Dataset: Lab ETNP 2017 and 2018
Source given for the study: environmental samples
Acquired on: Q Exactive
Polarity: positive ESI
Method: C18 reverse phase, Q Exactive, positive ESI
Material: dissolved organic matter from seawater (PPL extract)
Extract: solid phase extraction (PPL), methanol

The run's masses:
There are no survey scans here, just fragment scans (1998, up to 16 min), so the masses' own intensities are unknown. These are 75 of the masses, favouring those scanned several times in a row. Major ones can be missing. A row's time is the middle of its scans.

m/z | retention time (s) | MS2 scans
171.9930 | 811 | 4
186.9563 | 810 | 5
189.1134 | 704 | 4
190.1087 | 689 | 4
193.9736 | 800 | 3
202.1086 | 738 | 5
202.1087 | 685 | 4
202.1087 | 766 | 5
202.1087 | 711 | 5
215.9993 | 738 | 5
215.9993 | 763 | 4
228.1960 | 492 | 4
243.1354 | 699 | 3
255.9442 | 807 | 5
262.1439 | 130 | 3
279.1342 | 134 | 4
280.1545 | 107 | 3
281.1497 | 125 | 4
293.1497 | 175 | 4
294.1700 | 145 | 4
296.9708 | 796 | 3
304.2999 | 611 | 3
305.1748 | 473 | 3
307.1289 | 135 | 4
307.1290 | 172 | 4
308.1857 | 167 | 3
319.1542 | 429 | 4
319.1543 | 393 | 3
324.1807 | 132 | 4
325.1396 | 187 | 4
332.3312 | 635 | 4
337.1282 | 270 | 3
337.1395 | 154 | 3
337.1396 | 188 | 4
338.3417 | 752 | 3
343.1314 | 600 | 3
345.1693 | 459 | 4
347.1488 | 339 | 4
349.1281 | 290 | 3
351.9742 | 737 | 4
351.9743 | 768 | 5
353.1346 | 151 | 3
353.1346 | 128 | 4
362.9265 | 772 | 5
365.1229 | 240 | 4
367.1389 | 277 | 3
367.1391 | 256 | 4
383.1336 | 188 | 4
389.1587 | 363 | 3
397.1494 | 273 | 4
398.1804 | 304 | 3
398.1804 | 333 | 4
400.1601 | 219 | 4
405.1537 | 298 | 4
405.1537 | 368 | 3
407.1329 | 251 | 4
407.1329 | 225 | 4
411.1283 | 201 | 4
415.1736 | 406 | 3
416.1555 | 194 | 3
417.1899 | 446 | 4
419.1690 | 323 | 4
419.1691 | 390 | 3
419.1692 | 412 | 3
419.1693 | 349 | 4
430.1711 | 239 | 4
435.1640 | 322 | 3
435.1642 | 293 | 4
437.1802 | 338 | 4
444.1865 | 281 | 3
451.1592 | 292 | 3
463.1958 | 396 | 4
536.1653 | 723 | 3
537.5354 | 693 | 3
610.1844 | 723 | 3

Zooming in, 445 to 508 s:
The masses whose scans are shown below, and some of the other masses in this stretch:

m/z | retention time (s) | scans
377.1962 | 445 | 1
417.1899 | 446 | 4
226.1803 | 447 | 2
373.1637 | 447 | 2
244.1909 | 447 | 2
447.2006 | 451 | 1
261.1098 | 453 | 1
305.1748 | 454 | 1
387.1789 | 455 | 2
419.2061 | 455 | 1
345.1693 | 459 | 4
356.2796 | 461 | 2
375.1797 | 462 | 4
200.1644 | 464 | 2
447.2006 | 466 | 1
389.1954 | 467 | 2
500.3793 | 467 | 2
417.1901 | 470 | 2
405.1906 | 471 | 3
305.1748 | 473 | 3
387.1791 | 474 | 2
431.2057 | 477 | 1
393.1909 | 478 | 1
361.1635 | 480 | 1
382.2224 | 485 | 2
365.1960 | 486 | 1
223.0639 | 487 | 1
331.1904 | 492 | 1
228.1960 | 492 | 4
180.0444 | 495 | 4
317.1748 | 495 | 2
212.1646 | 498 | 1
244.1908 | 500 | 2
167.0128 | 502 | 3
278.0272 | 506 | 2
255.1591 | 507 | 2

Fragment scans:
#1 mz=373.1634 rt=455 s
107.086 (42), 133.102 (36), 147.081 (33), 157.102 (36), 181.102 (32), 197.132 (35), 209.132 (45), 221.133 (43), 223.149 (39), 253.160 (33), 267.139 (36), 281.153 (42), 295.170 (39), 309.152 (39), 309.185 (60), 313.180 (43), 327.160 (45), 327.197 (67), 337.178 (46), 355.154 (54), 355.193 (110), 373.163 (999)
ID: Tentative composition C19H26NaO6+. A better scan would help confirm this. Confidence 0.65.
Peak assignments:
m/z 373.163 C19H26NaO6+ (precursor)
m/z 267.139 C18H19O2+
m/z 253.160 C18H21O+
m/z 223.149 C17H19+
m/z 221.133 C17H17+
m/z 209.132 C16H17+
m/z 197.132 C15H17+
m/z 181.102 C14H13+
m/z 157.102 C12H13+
m/z 147.081 C10H11O+
m/z 133.102 C10H13+
m/z 107.086 C8H11+

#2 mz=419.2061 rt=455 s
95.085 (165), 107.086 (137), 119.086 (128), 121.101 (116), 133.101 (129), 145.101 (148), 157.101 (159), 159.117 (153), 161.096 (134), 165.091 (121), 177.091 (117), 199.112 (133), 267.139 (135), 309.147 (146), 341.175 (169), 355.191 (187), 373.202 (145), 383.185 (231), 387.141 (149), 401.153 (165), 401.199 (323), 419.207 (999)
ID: Tentative composition C23H31O7+. Confidence 0.89.
Peak assignments:
m/z 419.207 C23H31O7+ (precursor)
m/z 383.185 C23H27O5+
m/z 373.202 C22H29O5+
m/z 355.191 C22H27O4+
m/z 341.175 C21H25O4+
m/z 267.139 C18H19O2+
m/z 199.112 C14H15O+
m/z 177.091 C11H13O2+
m/z 165.091 C10H13O2+
m/z 161.096 C11H13O+
m/z 159.117 C12H15+
m/z 157.101 C12H13+
m/z 145.101 C11H13+
m/z 133.101 C10H13+
m/z 121.101 C9H13+
m/z 119.086 C9H11+
m/z 107.086 C8H11+
m/z 95.085 C7H11+

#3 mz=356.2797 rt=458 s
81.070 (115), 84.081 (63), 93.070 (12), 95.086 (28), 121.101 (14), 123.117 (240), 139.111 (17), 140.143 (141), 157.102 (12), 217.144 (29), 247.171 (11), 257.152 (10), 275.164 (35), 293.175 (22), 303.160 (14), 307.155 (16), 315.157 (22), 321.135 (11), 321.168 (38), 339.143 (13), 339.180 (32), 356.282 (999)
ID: Candidate ion formulas, none certain: C20H38NO4+, score 0.60. Assuming C20H38NO4+: assigned product ions: 217.144 C11H21O4+, 157.102 C12H13+, 139.111 C9H15O+, 123.117 C9H15+, 121.101 C9H13+, 95.086 C7H11+, 93.070 C7H9+, 81.070 C6H9+. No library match.

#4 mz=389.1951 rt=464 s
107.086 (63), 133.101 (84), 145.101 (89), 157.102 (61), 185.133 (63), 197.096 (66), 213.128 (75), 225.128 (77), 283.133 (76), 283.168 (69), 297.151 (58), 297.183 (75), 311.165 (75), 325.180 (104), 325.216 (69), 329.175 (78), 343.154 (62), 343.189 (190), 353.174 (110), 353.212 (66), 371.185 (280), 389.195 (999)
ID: Tentative composition C22H29O6+. Confidence 0.63.
Peak assignments:
m/z 389.195 C22H29O6+ (precursor)
m/z 371.185 C22H27O5+
m/z 353.174 C22H25O4+
m/z 343.154 C20H23O5+
m/z 329.175 C20H25O4+
m/z 325.180 C21H25O3+
m/z 311.165 C20H23O3+
m/z 283.133 C18H19O3+
m/z 225.128 C16H17O+
m/z 213.128 C15H17O+
m/z 197.096 C14H13O+
m/z 185.133 C14H17+
m/z 157.102 C12H13+
m/z 145.101 C11H13+
m/z 133.101 C10H13+
m/z 107.086 C8H11+

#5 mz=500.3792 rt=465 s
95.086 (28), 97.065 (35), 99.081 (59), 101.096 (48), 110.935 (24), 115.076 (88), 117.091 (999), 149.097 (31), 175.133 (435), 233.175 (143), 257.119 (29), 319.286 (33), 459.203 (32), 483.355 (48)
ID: [M+NH4]+ of C24H50O9, probably PPG (8), CC(O)COC(C)COC(C)COC(C)COC(C)COC(C)COC(C)COC(C)CO. Confidence 0.76. Class: Organooxygen compounds.
Possible structures for C24H50O9 [M+NH4]+ (probability):
0.76 PPG (8), CC(O)COC(C)COC(C)COC(C)COC(C)COC(C)COC(C)COC(C)CO
0.05 OCCCOCCCOCCCOCCCOCCCOCCCOCCCOCCCO
0.04 CC(O)COC(C)COC(C)COC(C)COCC(C)OCC(C)OCC(C)OCC(C)O
0.15 something else
Peak assignments:
m/z 233.175 C12H25O4+
m/z 175.133 C9H19O3+
m/z 117.091 C6H13O2+
m/z 115.076 C6H11O2+
m/z 101.096 C6H13O+
m/z 99.081 C6H11O+

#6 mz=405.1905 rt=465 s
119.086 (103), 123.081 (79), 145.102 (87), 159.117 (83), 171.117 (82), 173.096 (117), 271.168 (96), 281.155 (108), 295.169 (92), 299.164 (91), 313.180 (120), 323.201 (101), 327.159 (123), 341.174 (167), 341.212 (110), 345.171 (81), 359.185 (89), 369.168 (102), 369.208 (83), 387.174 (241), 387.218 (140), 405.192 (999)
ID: Ion C22H29O7+, likely [M+H]+ of C22H28O7; structure open. Confidence 0.72.
Peak assignments:
m/z 405.192 C22H29O7+ (precursor)
m/z 359.185 C21H27O5+
m/z 327.159 C20H23O4+
m/z 313.180 C20H25O3+
m/z 299.164 C19H23O3+
m/z 295.169 C20H23O2+
m/z 281.155 C19H21O2+
m/z 173.096 C12H13O+
m/z 171.117 C13H15+
m/z 159.117 C12H15+
m/z 145.102 C11H13+
m/z 123.081 C8H11O+
m/z 119.086 C9H11+

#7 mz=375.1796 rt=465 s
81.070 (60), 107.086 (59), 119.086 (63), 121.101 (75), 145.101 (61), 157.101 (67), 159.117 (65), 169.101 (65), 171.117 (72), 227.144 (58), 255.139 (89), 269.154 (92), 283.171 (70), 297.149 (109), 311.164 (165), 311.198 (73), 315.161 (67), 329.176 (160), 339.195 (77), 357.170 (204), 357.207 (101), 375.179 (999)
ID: Tentative composition C21H27O6+. Confidence 0.84.
Peak assignments:
m/z 375.179 C21H27O6+ (precursor)
m/z 357.170 C21H25O5+
m/z 329.176 C20H25O4+
m/z 311.164 C20H23O3+
m/z 297.149 C19H21O3+
m/z 269.154 C18H21O2+
m/z 255.139 C17H19O2+
m/z 171.117 C13H15+
m/z 169.101 C13H13+
m/z 159.117 C12H15+
m/z 157.101 C12H13+
m/z 145.101 C11H13+
m/z 121.101 C9H13+
m/z 119.086 C9H11+
m/z 107.086 C8H11+
m/z 81.070 C6H9+

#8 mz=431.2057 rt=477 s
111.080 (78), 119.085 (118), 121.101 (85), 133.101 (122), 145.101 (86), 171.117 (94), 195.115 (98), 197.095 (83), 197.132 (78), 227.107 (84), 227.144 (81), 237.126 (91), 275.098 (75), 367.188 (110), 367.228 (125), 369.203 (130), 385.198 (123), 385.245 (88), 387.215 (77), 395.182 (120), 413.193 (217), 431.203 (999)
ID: Composition C24H31O7+; not identified further. A better scan would help confirm this.

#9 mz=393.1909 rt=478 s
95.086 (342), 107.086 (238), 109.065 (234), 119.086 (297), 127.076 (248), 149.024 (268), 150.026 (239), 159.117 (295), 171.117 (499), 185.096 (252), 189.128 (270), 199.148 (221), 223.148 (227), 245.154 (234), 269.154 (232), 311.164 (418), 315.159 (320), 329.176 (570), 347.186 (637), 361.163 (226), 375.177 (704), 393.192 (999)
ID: Ion C21H29O7+, likely [M+H]+ of C21H28O7; structure open. Confidence 0.72.
Peak assignments:
m/z 393.192 C21H29O7+ (precursor)
m/z 347.186 C20H27O5+
m/z 315.159 C19H23O4+
m/z 311.164 C20H23O3+
m/z 269.154 C18H21O2+
m/z 245.154 C16H21O2+
m/z 223.148 C17H19+
m/z 199.148 C15H19+
m/z 189.128 C13H17O+
m/z 185.096 C13H13O+
m/z 171.117 C13H15+
m/z 159.117 C12H15+
m/z 149.024 C8H5O3+
m/z 127.076 C7H11O2+
m/z 119.086 C9H11+
m/z 109.065 C7H9O+
m/z 107.086 C8H11+
m/z 95.086 C7H11+

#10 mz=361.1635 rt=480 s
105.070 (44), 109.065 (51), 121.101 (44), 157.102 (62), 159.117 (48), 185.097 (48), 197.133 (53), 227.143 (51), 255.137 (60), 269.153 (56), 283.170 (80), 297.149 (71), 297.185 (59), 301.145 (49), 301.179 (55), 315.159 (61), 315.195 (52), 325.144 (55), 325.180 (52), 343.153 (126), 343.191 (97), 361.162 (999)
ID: Precursor loses H2O to 343.153. Small ions: 159.117 C12H15+, 157.102 C12H13+, 121.101 C9H13+, 109.065 C7H9O+, 105.070 C8H9+. Formula: undetermined. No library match.

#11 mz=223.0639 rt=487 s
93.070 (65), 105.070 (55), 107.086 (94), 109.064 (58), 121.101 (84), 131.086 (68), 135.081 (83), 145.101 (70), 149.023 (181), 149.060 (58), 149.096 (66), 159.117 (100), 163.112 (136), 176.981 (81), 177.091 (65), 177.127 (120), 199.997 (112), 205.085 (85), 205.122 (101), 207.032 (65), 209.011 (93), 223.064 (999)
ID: Tentative composition C9H19S3+. A better scan would help confirm this.

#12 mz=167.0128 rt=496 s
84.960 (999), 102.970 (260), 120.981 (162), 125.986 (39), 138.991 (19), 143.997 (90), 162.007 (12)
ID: Reads as inorganic or metal-containing ion. Confidence 0.80.

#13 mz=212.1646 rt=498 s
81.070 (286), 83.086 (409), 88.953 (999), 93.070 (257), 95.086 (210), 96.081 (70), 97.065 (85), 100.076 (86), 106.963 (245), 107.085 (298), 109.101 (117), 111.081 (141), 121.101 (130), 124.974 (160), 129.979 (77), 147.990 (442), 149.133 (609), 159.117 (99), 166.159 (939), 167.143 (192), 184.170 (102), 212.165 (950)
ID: Composition C12H22NO2+; not identified further. Confidence 1.00.
Possible structures (probability):
0.16 azacyclotridecane-2,13-dione, O=C1CCCCCCCCCCC(=O)N1 as [M+H]+
0.09 12-amino-12-oxododecanoic acid, NC(=O)CCCCCCCCCCC(=O)O as [M+H-H2O]+ (in silico)
0.75 something else
Peak assignments:
m/z 212.165 C12H22NO2+ (precursor)
m/z 184.170 C11H22NO+
m/z 167.143 C11H19O+
m/z 166.159 C11H20N+
m/z 159.117 C12H15+
m/z 149.133 C11H17+
m/z 121.101 C9H13+
m/z 111.081 C7H11O+
m/z 109.101 C8H13+
m/z 107.085 C8H11+
m/z 100.076 C5H10NO+
m/z 97.065 C6H9O+
m/z 96.081 C6H10N+
m/z 95.086 C7H11+
m/z 93.070 C7H9+
m/z 83.086 C6H11+
m/z 81.070 C6H9+

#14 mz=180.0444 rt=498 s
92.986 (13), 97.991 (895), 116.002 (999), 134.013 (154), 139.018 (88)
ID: Probably not a sample metabolite as such: calcium adduct ion, CaC6H10N3O+. Confidence 0.90.

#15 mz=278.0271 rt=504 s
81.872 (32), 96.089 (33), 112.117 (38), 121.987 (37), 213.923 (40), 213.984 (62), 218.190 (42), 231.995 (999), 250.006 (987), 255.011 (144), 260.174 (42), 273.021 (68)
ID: Reads as metal adduct ion. Confidence 0.59.

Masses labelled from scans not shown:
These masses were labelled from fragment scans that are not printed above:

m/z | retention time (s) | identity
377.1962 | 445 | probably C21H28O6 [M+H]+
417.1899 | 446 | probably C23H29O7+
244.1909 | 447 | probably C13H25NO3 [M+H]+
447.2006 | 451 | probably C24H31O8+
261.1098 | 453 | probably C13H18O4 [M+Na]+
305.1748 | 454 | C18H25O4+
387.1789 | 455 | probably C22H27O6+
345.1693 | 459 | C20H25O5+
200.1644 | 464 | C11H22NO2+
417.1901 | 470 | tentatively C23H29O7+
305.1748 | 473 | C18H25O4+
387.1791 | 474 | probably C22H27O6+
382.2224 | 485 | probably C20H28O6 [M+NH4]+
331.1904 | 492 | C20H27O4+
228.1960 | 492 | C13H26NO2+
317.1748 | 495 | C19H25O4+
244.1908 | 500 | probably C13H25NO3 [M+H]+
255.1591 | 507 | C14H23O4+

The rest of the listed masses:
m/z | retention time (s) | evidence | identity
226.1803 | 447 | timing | probably [M+H-H2O]+ of the molecule that gives 244.1909 (C13H25NO3)
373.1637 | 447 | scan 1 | tentatively C19H26NaO6+
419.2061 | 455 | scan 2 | tentatively C23H31O7+
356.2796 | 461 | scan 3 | not assigned
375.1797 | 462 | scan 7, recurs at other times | tentatively C21H27O6+ (perhaps background, or a peak's tail)
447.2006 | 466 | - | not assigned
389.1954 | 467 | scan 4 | tentatively C22H29O6+
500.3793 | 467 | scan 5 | likely PPG (8), C24H50O9 [M+NH4]+, usually a lab contaminant
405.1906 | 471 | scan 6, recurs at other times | probably C22H28O7 [M+H]+ (perhaps background, or a peak's tail)
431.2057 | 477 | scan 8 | probably C24H31O7+
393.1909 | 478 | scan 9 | probably C21H28O7 [M+H]+
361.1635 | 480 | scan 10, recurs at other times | not assigned (perhaps background, or a peak's tail)
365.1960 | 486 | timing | probably [M+H]+ of the molecule that gives 382.2224 (C20H28O6)
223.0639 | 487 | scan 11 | tentatively C9H19S3+
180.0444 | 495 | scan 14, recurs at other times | probably a calcium adduct ion (perhaps background, or a peak's tail)
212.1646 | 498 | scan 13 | C12H22NO2+
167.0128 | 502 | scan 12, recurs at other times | probably an inorganic or metal-containing ion (perhaps background, or a peak's tail)
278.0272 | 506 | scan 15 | probably a metal adduct ion

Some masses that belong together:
- At 447 s, 2 masses probably come from one molecule, C13H25NO3: 244.1909 [M+H]+ and 226.1803 [M+H-H2O]+.
- At 485 s, 2 masses probably come from one molecule, C20H28O6: 382.2224 [M+NH4]+ and 365.1960 [M+H]+.